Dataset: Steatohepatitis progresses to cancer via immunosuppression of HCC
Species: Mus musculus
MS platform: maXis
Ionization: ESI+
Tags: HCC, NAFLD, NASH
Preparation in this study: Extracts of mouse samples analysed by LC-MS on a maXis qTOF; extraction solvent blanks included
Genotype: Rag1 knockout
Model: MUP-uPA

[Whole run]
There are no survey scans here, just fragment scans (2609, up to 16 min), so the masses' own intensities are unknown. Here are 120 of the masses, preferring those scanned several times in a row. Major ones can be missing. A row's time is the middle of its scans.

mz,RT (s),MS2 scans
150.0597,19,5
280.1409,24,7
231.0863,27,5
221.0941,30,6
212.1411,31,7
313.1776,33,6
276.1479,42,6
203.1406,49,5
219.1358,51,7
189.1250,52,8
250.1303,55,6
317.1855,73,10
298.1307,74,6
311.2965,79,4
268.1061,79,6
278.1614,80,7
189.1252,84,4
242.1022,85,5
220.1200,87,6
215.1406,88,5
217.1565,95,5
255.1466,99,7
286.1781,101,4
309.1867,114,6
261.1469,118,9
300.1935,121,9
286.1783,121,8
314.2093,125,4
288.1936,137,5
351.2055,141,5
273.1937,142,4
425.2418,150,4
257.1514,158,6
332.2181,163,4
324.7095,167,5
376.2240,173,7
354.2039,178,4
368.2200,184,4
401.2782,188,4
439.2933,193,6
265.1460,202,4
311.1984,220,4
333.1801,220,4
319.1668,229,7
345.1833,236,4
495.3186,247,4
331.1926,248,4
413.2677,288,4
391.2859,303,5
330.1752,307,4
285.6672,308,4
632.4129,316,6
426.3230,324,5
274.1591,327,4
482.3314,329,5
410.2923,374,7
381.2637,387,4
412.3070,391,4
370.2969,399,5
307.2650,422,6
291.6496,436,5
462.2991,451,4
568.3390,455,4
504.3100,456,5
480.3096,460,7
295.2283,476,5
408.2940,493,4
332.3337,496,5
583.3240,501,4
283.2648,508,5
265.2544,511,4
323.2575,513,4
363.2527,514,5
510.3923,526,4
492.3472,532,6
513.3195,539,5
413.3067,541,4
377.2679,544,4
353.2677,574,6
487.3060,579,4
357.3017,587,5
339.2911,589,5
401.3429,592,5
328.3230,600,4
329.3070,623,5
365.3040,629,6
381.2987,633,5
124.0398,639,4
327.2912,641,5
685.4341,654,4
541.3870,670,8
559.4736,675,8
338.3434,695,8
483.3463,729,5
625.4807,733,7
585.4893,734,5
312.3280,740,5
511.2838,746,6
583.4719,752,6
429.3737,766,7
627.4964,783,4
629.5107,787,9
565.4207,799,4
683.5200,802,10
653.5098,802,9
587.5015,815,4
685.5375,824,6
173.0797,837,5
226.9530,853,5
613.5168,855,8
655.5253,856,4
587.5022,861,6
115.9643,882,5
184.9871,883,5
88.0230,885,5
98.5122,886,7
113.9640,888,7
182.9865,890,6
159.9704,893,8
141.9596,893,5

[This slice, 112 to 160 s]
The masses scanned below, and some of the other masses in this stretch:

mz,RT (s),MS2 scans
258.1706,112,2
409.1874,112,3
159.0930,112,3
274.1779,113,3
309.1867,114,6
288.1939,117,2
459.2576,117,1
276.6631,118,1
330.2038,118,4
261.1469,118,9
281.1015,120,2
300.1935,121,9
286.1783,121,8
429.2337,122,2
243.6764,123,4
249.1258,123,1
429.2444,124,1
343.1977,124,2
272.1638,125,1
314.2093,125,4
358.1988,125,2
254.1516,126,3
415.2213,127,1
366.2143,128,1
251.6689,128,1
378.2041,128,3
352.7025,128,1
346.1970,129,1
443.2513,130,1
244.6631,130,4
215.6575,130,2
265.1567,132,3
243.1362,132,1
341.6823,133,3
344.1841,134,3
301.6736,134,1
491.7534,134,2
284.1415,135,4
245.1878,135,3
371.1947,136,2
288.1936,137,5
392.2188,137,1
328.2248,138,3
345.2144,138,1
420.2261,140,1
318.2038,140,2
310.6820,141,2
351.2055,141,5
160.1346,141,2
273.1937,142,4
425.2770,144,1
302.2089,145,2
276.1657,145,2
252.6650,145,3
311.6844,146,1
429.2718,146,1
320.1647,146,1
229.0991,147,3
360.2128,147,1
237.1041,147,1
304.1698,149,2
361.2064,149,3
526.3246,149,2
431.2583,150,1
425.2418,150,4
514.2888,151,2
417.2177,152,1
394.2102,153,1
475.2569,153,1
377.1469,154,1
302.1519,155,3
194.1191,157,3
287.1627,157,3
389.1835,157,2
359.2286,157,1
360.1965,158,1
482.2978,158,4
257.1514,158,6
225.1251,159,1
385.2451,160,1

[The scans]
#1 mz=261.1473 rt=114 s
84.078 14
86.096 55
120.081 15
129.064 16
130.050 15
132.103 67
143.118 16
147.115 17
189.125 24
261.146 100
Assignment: [M+H]+ of C11H20N2O5; probably gamma-Glutamylleucine, CC(C)CC(NC(=O)CCC(N)C(=O)O)C(=O)O or a near isomer. Confidence 0.74. Likely class: Carboxylic acids and derivatives.
Fragment ions:
  86.096 C5H12N+
  120.081 C8H10N+
  130.050 C5H8NO3+
  132.103 C6H14NO2+
  143.118 C7H15N2O+
  147.115 C6H15N2O2+
  189.125 C8H17N2O3+
  261.146 C11H21N2O5+ precursor
Possible structures for C11H20N2O5 [M+H]+ (probability):
  gamma-Glutamylleucine, CC(C)CC(NC(=O)CCC(N)C(=O)O)C(=O)O: 17%
  gamma-Glu-Ile, CCC(C)C(NC(=O)CCC(N)C(=O)O)C(=O)O: 17%
  other: 66%

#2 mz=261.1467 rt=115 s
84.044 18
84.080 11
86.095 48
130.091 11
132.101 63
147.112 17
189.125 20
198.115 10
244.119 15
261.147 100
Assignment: [M+H]+ of C11H20N2O5; probably gamma-Glutamylleucine, CC(C)CC(NC(=O)CCC(N)C(=O)O)C(=O)O or a near isomer. Confidence 0.73. Likely class: Carboxylic acids and derivatives.
Fragment ions:
  84.044 C4H6NO+
  84.080 C5H10N+
  86.095 C5H12N+
  132.101 C6H14NO2+
  147.112 C6H15N2O2+
  189.125 C8H17N2O3+
  198.115 C10H16NO3+
  244.119 C11H18NO5+
  261.147 C11H21N2O5+ precursor
Possible structures for C11H20N2O5 [M+H]+ (probability):
  gamma-Glutamylleucine, CC(C)CC(NC(=O)CCC(N)C(=O)O)C(=O)O: 29%
  gamma-Glu-Ile, CCC(C)C(NC(=O)CCC(N)C(=O)O)C(=O)O: 17%
  2-[[(4S)-4-amino-4-carboxybutanoyl]amino]hexanoic acid, CCCCC(NC(=O)CCC(N)C(=O)O)C(=O)O: 5%
  other: 49%

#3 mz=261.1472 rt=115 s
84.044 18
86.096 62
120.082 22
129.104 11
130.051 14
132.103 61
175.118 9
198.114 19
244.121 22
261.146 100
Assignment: [M+H]+ of C11H20N2O5; a weak lead is gamma-Glutamylleucine, CC(C)CC(NC(=O)CCC(N)C(=O)O)C(=O)O or something close to it. Confidence 0.52. Likely class: Carboxylic acids and derivatives.
Fragment ions:
  84.044 C4H6NO+
  86.096 C5H12N+
  120.082 C8H10N+
  129.104 C6H13N2O+
  130.051 C5H8NO3+
  132.103 C6H14NO2+
  198.114 C10H16NO3+
  244.121 C11H18NO5+
  261.146 C11H21N2O5+ precursor

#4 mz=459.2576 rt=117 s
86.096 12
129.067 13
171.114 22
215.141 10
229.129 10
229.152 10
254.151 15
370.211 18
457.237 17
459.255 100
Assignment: Low-mass fragments fit 86.096 C5H12N+. Often a marker: 86.096 (leucine or isoleucine immonium); isomers are possible.

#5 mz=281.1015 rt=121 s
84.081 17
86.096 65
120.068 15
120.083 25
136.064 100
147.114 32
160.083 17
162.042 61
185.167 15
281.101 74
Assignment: Ion C10H13N6O4+, likely [M+H]+ of C10H12N6O4; structure open. Confidence 0.83.
Fragment ions:
  84.081 C5H10N+
  120.068 C4H10NO3+
  162.042 C6H4N5O+
  281.101 C10H13N6O4+ precursor
Possible structures for C10H12N6O4 [M+H]+ (probability):
  3-hydroxy-2-(7H-purin-6-ylcarbamoylamino)butanoic acid, CC(O)C(NC(=O)Nc1ncnc2nc[nH]c12)C(=O)O: 43%
  other: 57%

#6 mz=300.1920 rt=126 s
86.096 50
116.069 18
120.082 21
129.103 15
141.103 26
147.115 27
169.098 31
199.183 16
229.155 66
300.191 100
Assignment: Ion C14H26N3O4+, likely [M+H]+ of C14H25N3O4; structure open. Confidence 0.93.
Fragment ions:
  86.096 C5H12N+
  116.069 C5H10NO2+
  120.082 C8H10N+
  129.103 C6H13N2O+
  141.103 C7H13N2O+
  147.115 C6H15N2O2+
  169.098 C8H13N2O2+
  199.183 C11H23N2O+
  229.155 C11H21N2O3+
  300.191 C14H26N3O4+ precursor
Possible structures for C14H25N3O4 [M+H]+ (probability):
  Ala-Pro-Ile, CCC(C)C(NC(=O)C1CCCN1C(=O)C(C)N)C(=O)O: 14%
  Ala-Pro-Leu, CC(C)CC(NC(=O)C1CCCN1C(=O)C(C)N)C(=O)O: 7%
  other: 79%

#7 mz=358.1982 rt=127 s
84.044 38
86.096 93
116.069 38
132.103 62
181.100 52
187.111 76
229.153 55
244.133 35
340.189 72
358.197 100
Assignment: Ion C16H28N3O6+, likely [M+H]+ of C16H27N3O6; structure open. Confidence 0.83.
Fragment ions:
  84.044 C4H6NO+
  86.096 C5H12N+
  132.103 C6H14NO2+
  181.100 C9H13N2O2+
  340.189 C16H26N3O5+
  358.197 C16H28N3O6+ precursor

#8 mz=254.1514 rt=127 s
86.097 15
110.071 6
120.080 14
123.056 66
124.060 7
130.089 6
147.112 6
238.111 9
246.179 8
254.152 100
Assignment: Ion C12H20N3O3+, likely [M+H]+ of C12H19N3O3; structure open. Confidence 0.87. Likely class: Carboxylic acids and derivatives.
Fragment ions:
  86.097 C5H12N+
  110.071 C5H8N3+
  120.080 C8H10N+
  123.056 C6H7N2O+
  130.089 C6H12NO2+
  147.112 C6H15N2O2+
  254.152 C12H20N3O3+ precursor

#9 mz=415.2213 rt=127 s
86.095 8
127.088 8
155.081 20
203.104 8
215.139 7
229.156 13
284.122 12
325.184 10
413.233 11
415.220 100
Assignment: Ion C18H31N4O7+, likely [M+H]+ of C18H30N4O7; structure open. A better scan would help confirm this. Confidence 0.84.
Fragment ions:
  86.095 C5H12N+
  127.088 C6H11N2O+
  155.081 C7H11N2O2+
  203.104 C8H15N2O4+
  215.139 C10H19N2O3+
  229.156 C11H21N2O3+
  415.220 C18H31N4O7+ precursor

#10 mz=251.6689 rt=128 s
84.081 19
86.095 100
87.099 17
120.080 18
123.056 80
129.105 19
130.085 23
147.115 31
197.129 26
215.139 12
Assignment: No confident match or formula.

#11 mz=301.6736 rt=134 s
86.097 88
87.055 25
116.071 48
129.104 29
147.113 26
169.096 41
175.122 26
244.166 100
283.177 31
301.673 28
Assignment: Low-mass fragments fit 87.055 C3H7N2O+, 86.097 C5H12N+. Often a marker: 86.097 (leucine or isoleucine immonium); isomers are possible.

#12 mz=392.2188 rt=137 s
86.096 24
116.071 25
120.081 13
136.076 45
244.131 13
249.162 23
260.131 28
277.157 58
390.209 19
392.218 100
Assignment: Ion C20H30N3O5+, likely [M+H]+ of C20H29N3O5; structure open. Confidence 0.95. Likely class: Carboxylic acids and derivatives.
Fragment ions:
  86.096 C5H12N+
  116.071 C5H10NO2+
  120.081 C8H10N+
  136.076 C8H10NO+
  244.131 C10H18N3O4+
  249.162 C14H21N2O2+
  260.131 C15H18NO3+
  277.157 C15H21N2O3+
  392.218 C20H30N3O5+ precursor

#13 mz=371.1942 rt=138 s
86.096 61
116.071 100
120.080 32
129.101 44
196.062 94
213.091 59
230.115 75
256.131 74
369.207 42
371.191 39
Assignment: Tentative composition C16H27N4O6+. This spectrum alone may not be enough to confirm it. Confidence 0.60.
Fragment ions:
  86.096 C5H12N+
  116.071 C5H10NO2+
  120.080 C8H10N+
  129.101 C6H13N2O+
  196.062 C9H10NO4+
  230.115 C9H16N3O4+
  256.131 C11H18N3O4+
  371.191 C16H27N4O6+ precursor

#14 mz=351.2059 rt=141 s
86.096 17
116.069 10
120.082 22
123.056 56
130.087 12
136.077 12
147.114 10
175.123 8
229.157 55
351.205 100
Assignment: Ion C17H27N4O4+, likely [M+H]+ of C17H26N4O4; structure open. A better scan would help confirm this. Confidence 0.72.
Fragment ions:
  86.096 C5H12N+
  120.082 C8H10N+
  123.056 C6H7N2O+
  130.087 C6H12NO2+
  136.077 C8H10NO+
  147.114 C6H15N2O2+
  175.123 C11H15N2+
  229.157 C11H21N2O3+
  351.205 C17H27N4O4+ precursor

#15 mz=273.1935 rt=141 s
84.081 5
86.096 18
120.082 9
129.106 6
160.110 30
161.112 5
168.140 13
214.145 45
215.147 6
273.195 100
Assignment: Ion C12H25N4O3+, likely [M+H]+ of C12H24N4O3; structure open. Confidence 0.94. Likely class: Carboxylic acids and derivatives.
Fragment ions:
  84.081 C5H10N+
  86.096 C5H12N+
  120.082 C8H10N+
  160.110 C6H14N3O2+
  168.140 C10H18NO+
  214.145 C11H20NO3+
  273.195 C12H25N4O3+ precursor
Possible structures for C12H24N4O3 [M+H]+ (probability):
  CCC(C)C(NC(=O)CCCCNC(=N)N)C(=O)O (in silico): 13%
  CC(C)CC(NC(=O)CCCCNC(=N)N)C(=O)O (in silico): 8%
  other: 79%

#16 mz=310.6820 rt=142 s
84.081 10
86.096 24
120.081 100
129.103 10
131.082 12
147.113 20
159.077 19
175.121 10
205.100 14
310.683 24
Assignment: Low-mass fragments fit 86.096 C5H12N+, 84.081 C5H10N+. Often a marker: 86.096 (leucine or isoleucine immonium); isomers are possible.

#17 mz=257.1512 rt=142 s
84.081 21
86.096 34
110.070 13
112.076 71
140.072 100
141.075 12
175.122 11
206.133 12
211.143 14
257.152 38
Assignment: Tentative composition C12H21N2O4+. Confidence 0.83.
Fragment ions:
  84.081 C5H10N+
  86.096 C5H12N+
  112.076 C6H10NO+
  140.072 C7H10NO2+
  175.122 C11H15N2+
  257.152 C12H21N2O4+ precursor

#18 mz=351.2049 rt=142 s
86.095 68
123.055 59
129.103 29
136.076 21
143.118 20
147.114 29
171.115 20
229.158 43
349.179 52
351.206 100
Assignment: Ion C17H27N4O4+, likely [M+H]+ of C17H26N4O4; structure open. A better scan would help confirm this. Confidence 0.73.
Fragment ions:
  86.095 C5H12N+
  123.055 C6H7N2O+
  129.103 C6H13N2O+
  136.076 C8H10NO+
  143.118 C7H15N2O+
  147.114 C6H15N2O2+
  171.115 C8H15N2O2+
  351.206 C17H27N4O4+ precursor

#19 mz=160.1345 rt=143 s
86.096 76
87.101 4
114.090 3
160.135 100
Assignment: Composition C8H18NO2+; not identified further. Confidence 1.00. Likely class: Carboxylic acids and derivatives.
Fragment ions:
  86.096 C5H12N+
  160.135 C8H18NO2+ precursor

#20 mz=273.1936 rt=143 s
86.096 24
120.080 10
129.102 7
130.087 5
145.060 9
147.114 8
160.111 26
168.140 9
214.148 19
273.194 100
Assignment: Ion C12H25N4O3+, likely [M+H]+ of C12H24N4O3; structure open. Confidence 0.93. Likely class: Carboxylic acids and derivatives. A better scan would help confirm this.
Fragment ions:
  86.096 C5H12N+
  120.080 C8H10N+
  129.102 C6H13N2O+
  130.087 C6H12NO2+
  145.060 C5H9N2O3+
  147.114 C6H15N2O2+
  168.140 C10H18NO+
  273.194 C12H25N4O3+ precursor
Possible structures for C12H24N4O3 [M+H]+ (probability):
  CCC(C)C(NC(=O)CCCCNC(=N)N)C(=O)O (in silico): 11%
  CC(C)CC(NC(=O)CCCCNC(=N)N)C(=O)O (in silico): 7%
  other: 82%

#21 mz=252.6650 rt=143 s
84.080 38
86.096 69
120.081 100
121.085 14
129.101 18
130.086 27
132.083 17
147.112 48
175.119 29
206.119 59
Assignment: Unknown.

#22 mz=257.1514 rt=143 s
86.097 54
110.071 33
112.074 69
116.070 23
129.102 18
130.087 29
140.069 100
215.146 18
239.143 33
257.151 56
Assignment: Composition C12H21N2O4+; not identified further. A better scan would help confirm this.

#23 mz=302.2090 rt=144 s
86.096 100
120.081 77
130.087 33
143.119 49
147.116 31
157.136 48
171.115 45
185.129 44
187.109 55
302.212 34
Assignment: Ion C14H28N3O4+, likely [M+H]+ of C14H27N3O4; structure open. A better scan would help confirm this. Confidence 0.88.
Fragment ions:
  86.096 C5H12N+
  120.081 C8H10N+
  130.087 C6H12NO2+
  143.119 C7H15N2O+
  147.116 C11H15+
  171.115 C8H15N2O2+
  185.129 C9H17N2O2+
  187.109 C8H15N2O3+
  302.212 C14H28N3O4+ precursor

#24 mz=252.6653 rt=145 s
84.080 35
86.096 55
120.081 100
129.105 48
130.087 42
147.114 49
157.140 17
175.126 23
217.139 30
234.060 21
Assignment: No annotation.

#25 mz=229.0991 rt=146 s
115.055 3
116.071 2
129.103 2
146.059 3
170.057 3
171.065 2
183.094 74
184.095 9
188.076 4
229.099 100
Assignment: Tentative composition C13H13N2O2+. Confidence 0.76.
Fragment ions:
  115.055 C9H7+
  146.059 C9H8NO+
  183.094 C12H11N2+
  229.099 C13H13N2O2+ precursor
Possible structures for C13H12N2O2 [M+H]+ (probability):
  CC1=NC(C(=O)O)Cc2c1[nH]c1ccccc21: 32%
  other: 68%

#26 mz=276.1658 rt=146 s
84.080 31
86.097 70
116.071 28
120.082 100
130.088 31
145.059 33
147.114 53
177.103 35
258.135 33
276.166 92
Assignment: Low-mass fragments fit 116.071 C5H10NO2+, 86.097 C5H12N+, 84.080 C5H10N+. Often a marker: 86.097 (leucine or isoleucine immonium), 84.080 (lysine or pipecolate immonium); isomers are possible.

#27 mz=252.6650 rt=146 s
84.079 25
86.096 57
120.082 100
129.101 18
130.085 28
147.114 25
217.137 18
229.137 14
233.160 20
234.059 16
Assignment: Unassigned.

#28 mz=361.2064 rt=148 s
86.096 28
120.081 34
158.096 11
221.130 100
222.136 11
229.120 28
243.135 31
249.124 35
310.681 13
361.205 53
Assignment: Low-mass fragments fit 86.096 C5H12N+. Often a marker: 86.096 (leucine or isoleucine immonium); isomers are possible.

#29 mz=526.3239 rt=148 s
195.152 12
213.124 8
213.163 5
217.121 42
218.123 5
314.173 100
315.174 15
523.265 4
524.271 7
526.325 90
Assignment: Ion C25H44N5O7+, likely [M+H]+ of C25H43N5O7; structure open. Confidence 0.96. Likely class: Polypeptides.
Fragment ions:
  195.152 C11H19N2O+
  213.124 C10H17N2O3+
  217.121 C9H17N2O4+
  314.173 C14H24N3O5+
  526.325 C25H44N5O7+ precursor
Possible structures for C25H43N5O7 [M+H]+ (probability):
  CCC(C)C(NC(=O)C(N)C(C)C)C(=O)N1CCCC1C(=O)N1CCCC1C(=O)NC(C(=O)O)C(C)O (in silico): 10%
  CC(C)CC(NC(=O)C(N)C(C)C)C(=O)N1CCCC1C(=O)N1CCCC1C(=O)NC(C(=O)O)C(C)O (in silico): 7%
  other: 83%

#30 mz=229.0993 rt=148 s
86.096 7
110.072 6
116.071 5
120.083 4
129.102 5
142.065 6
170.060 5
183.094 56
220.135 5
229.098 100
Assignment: [M+H]+ of C13H12N2O2; best candidate, uncertain: CC1=NC(C(=O)O)Cc2c1[nH]c1ccccc21. A better scan would help confirm this. Confidence 0.56.
Fragment ions:
  120.083 C8H10N+
  142.065 C10H8N+
  170.060 C11H8NO+
  183.094 C12H11N2+
  229.098 C13H13N2O2+ precursor
Possible structures for C13H12N2O2 [M+H]+ (probability):
  CC1=NC(C(=O)O)Cc2c1[nH]c1ccccc21: 56%
  other: 44%

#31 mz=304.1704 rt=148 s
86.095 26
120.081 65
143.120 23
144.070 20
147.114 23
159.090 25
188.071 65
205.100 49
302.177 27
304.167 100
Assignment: [M+H]+ of C16H21N3O3; a weak lead is Val-trp, CC(C)C(N)C(=O)NC(Cc1c[nH]c2ccccc12)C(=O)O or something close to it. A better scan would help confirm this. Confidence 0.66.
Fragment ions:
  86.095 C5H12N+
  120.081 C8H10N+
  143.120 C7H15N2O+
  147.114 C6H15N2O2+
  188.071 C11H10NO2+
  205.100 C11H13N2O2+
  304.167 C16H22N3O3+ precursor
Possible structures for C16H21N3O3 [M+H]+ (probability):
  Val-trp, CC(C)C(N)C(=O)NC(Cc1c[nH]c2ccccc12)C(=O)O: 28%
  2-(2-aminopentanoylamino)-3-(1H-indol-3-yl)propanoic acid, CCCC(N)C(=O)NC(Cc1c[nH]c2ccccc12)C(=O)O: 18%
  tryptophylvaline, CC(C)C(NC(=O)C(N)Cc1c[nH]c2ccccc12)C(=O)O: 4%
  other: 50%

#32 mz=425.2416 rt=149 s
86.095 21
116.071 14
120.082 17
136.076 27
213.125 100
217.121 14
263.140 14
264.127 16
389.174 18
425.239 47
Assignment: Tentative composition C20H33N4O6+. A better scan would help confirm this. Confidence 0.73.
Fragment ions:
  86.095 C5H12N+
  116.071 C5H10NO2+
  120.082 C8H10N+
  136.076 C8H10NO+
  213.125 C10H17N2O3+
  263.140 C14H19N2O3+
  425.239 C20H33N4O6+ precursor

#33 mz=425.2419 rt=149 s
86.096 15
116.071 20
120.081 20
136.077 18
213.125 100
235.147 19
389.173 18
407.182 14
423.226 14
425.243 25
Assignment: Tentative composition C20H33N4O6+. Confidence 0.76. Likely class: Polypeptides.
Fragment ions:
  86.096 C5H12N+
  116.071 C5H10NO2+
  120.081 C8H10N+
  136.077 C8H10NO+
  213.125 C10H17N2O3+
  425.243 C20H33N4O6+ precursor

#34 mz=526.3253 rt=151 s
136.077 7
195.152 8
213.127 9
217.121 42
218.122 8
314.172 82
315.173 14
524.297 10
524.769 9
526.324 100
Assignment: Ion C25H44N5O7+, likely [M+H]+ of C25H43N5O7; structure open. Confidence 0.92. Likely class: Polypeptides. A better scan would help confirm this.
Fragment ions:
  136.077 C8H10NO+
  195.152 C11H19N2O+
  217.121 C9H17N2O4+
  526.324 C25H44N5O7+ precursor
Possible structures for C25H43N5O7 [M+H]+ (probability):
  CCC(C)C(NC(=O)C(N)C(C)C)C(=O)N1CCCC1C(=O)N1CCCC1C(=O)NC(C(=O)O)C(C)O (in silico): 9%
  CC(C)CC(NC(=O)C(N)C(C)C)C(=O)N1CCCC1C(=O)N1CCCC1C(=O)NC(C(=O)O)C(C)O (in silico): 6%
  other: 85%

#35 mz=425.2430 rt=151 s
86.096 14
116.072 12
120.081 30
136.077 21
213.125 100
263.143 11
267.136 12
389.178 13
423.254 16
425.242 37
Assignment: Tentative composition C20H33N4O6+. Confidence 0.76. Likely class: Polypeptides.
Fragment ions:
  86.096 C5H12N+
  116.072 C5H10NO2+
  120.081 C8H10N+
  136.077 C8H10NO+
  213.125 C10H17N2O3+
  267.136 C13H19N2O4+
  425.242 C20H33N4O6+ precursor

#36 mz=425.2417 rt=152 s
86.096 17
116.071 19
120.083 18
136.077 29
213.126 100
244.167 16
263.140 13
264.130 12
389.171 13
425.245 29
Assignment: Tentative composition C20H33N4O6+. Confidence 0.76. Likely class: Polypeptides.
Fragment ions:
  86.096 C5H12N+
  116.071 C5H10NO2+
  120.083 C8H10N+
  136.077 C8H10NO+
  244.167 C11H22N3O3+
  263.140 C14H19N2O3+
  425.245 C20H33N4O6+ precursor

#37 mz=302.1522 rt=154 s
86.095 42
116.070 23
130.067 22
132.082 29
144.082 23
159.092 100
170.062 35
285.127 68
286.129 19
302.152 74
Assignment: [M+H]+ of C16H19N3O3; a weak lead is trp-pro, NC(Cc1c[nH]c2ccccc12)C(=O)N1CCCC1C(=O)O or something close to it. Confidence 0.59. Likely class: Carboxylic acids and derivatives.
Fragment ions:
  86.095 C5H12N+
  116.070 C5H10NO2+
  130.067 C9H8N+
  132.082 C9H10N+
  144.082 C10H10N+
  159.092 C10H11N2+
  170.062 C11H8NO+
  285.127 C16H17N2O3+
  302.152 C16H20N3O3+ precursor
Possible structures for C16H19N3O3 [M+H]+ (probability):
  trp-pro, NC(Cc1c[nH]c2ccccc12)C(=O)N1CCCC1C(=O)O: 32%
  other: 68%

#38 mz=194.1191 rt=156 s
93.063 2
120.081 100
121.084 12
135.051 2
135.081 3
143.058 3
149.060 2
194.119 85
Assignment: Ion C11H16NO2+, likely [M+H]+ of C11H15NO2; structure open. A better scan would help confirm this. Confidence 0.86.
Fragment ions:
  120.081 C8H10N+
  194.119 C11H16NO2+ precursor

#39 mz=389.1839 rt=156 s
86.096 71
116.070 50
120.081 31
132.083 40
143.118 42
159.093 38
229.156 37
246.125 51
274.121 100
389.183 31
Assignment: Ion C19H25N4O5+, likely [M+H]+ of C19H24N4O5; structure open. A better scan would help confirm this. Confidence 0.71.
Fragment ions:
  86.096 C5H12N+
  116.070 C5H10NO2+
  120.081 C8H10N+
  132.083 C9H10N+
  143.118 C7H15N2O+
  159.093 C10H11N2+
  229.156 C11H21N2O3+
  246.125 C13H16N3O2+
  274.121 C14H16N3O3+
  389.183 C19H25N4O5+ precursor
Possible structures for C19H24N4O5 [M+H]+ (probability):
  NC(CO)C(=O)NC(Cc1c[nH]c2ccccc12)C(=O)N1CCCC1C(=O)O: 25%
  NC(Cc1c[nH]c2ccccc12)C(=O)NC(CO)C(=O)N1CCCC1C(=O)O: 3%
  other: 72%

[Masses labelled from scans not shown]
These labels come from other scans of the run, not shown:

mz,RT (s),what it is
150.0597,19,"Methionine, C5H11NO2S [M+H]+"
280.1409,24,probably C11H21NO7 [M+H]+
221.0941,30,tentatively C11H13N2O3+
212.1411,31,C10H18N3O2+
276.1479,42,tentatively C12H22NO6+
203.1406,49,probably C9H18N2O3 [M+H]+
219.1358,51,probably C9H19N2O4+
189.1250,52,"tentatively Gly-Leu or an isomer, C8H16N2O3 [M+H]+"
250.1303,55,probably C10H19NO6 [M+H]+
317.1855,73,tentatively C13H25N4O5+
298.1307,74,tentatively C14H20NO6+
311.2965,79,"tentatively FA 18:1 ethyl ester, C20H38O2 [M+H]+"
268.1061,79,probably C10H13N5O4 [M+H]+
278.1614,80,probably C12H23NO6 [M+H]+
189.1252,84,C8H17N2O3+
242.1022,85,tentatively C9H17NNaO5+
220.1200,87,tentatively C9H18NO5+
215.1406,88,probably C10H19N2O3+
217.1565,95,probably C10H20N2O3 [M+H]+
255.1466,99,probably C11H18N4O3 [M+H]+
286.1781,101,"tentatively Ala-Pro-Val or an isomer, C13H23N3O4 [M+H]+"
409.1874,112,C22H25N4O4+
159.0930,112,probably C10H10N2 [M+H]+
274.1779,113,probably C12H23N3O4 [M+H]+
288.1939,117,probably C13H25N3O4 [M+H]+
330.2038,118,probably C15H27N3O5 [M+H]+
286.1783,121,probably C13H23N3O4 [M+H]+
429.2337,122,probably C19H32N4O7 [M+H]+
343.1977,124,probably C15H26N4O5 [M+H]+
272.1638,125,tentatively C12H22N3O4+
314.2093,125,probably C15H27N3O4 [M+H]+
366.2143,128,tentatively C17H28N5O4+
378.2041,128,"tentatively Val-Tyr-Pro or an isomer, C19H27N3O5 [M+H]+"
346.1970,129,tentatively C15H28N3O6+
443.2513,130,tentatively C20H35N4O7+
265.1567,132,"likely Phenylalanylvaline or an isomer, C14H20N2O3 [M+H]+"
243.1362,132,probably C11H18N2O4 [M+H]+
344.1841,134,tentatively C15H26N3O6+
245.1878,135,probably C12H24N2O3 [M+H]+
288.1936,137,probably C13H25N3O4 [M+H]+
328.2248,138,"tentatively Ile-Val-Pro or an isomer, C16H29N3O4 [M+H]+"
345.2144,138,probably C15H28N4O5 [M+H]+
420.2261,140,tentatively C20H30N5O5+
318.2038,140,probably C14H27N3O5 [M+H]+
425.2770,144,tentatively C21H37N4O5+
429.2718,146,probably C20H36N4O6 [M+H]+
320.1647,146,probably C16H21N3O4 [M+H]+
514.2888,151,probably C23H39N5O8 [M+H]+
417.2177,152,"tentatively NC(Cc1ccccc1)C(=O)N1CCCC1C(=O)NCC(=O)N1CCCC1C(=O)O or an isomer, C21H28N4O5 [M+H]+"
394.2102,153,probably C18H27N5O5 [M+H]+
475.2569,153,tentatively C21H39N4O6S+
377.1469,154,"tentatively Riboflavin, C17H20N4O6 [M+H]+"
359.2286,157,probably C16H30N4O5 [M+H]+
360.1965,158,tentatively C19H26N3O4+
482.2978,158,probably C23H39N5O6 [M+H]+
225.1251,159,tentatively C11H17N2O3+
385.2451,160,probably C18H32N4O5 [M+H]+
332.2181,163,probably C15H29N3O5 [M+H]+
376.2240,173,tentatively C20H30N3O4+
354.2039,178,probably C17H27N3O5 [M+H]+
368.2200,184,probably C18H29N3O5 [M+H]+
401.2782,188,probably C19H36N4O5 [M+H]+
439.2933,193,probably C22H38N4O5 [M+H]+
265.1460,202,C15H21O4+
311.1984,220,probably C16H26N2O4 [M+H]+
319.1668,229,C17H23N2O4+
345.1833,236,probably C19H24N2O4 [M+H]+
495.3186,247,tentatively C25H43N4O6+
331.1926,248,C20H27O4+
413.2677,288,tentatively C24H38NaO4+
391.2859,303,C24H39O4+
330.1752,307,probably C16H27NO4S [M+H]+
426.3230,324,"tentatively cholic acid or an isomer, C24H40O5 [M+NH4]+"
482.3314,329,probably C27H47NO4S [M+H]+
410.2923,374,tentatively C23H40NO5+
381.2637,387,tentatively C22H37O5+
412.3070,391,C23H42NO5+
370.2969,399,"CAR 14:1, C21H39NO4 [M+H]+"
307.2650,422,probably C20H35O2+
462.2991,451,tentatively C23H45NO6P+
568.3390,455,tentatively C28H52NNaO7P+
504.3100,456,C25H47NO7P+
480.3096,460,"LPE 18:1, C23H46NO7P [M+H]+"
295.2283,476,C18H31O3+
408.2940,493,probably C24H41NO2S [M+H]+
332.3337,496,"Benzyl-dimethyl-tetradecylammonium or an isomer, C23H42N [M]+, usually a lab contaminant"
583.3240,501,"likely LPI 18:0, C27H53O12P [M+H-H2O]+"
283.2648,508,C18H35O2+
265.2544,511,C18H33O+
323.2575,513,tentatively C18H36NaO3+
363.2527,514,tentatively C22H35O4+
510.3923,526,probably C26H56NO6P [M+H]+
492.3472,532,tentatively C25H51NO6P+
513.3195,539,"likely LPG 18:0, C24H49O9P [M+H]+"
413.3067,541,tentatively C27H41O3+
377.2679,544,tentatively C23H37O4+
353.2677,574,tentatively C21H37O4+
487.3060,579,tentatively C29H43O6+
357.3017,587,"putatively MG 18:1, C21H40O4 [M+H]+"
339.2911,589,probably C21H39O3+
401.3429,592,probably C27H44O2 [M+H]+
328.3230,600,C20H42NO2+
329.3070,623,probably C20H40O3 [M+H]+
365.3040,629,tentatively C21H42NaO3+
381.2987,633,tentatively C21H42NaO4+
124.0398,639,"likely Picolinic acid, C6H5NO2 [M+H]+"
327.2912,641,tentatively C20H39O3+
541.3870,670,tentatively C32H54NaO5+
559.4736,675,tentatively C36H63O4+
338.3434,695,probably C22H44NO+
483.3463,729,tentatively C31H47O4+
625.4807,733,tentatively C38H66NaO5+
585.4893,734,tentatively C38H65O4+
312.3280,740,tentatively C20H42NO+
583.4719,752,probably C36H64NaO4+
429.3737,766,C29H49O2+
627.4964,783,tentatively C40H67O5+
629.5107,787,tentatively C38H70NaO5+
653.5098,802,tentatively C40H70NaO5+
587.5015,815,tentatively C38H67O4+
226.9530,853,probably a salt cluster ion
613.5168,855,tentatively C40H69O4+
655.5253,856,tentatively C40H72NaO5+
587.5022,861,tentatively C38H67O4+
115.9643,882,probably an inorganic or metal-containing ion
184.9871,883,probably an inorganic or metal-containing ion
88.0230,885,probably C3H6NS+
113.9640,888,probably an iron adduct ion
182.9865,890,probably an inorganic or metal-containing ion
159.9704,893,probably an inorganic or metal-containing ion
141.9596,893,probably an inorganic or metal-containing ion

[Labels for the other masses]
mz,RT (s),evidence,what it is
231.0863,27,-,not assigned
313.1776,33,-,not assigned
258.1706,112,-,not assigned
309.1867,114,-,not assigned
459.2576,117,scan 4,not assigned
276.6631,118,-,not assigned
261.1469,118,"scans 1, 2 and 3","likely gamma-Glutamylleucine or an isomer, C11H20N2O5 [M+H]+"
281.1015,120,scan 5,probably C10H12N6O4 [M+H]+
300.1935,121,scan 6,probably C14H25N3O4 [M+H]+
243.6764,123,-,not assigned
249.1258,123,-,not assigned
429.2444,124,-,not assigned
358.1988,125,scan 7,probably C16H27N3O6 [M+H]+
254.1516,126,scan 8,probably C12H19N3O3 [M+H]+
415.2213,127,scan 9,probably C18H30N4O7 [M+H]+
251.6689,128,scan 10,not assigned
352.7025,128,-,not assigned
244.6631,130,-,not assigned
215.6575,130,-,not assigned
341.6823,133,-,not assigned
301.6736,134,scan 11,not assigned
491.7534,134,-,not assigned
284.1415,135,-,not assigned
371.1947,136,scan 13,tentatively C16H27N4O6+
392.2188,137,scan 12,probably C20H29N3O5 [M+H]+
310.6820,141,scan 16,not assigned
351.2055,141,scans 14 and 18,probably C17H26N4O4 [M+H]+
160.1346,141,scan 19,C8H18NO2+
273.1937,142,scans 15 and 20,probably C12H24N4O3 [M+H]+
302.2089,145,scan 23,probably C14H27N3O4 [M+H]+
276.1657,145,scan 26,not assigned
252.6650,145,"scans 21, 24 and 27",not assigned
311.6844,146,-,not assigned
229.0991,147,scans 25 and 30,"tentatively CC1=NC(C(=O)O)Cc2c1[nH]c1ccccc21, C13H12N2O2 [M+H]+"
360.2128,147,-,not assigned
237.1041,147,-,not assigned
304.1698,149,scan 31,"tentatively Val-trp or an isomer, C16H21N3O3 [M+H]+"
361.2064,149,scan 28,not assigned
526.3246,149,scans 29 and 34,probably C25H43N5O7 [M+H]+
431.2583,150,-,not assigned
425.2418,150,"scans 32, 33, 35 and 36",tentatively C20H33N4O6+
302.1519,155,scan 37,"tentatively trp-pro or an isomer, C16H19N3O3 [M+H]+"
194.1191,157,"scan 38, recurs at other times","probably C11H15NO2 [M+H]+ (perhaps background, or a peak's tail)"
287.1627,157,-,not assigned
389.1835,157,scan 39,probably C19H24N4O5 [M+H]+
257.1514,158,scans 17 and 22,tentatively C12H21N2O4+
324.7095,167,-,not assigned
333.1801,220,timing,probably [M+Na]+ of the molecule that gives 311.1984 (C16H26N2O4)
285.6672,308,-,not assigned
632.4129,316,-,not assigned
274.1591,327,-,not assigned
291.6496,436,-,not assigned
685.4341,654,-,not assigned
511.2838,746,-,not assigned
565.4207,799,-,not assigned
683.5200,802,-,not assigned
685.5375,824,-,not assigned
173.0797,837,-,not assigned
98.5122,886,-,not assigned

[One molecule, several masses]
- At 220 s, 2 masses probably come from one molecule, C16H26N2O4: 311.1984 [M+H]+ and 333.1801 [M+Na]+.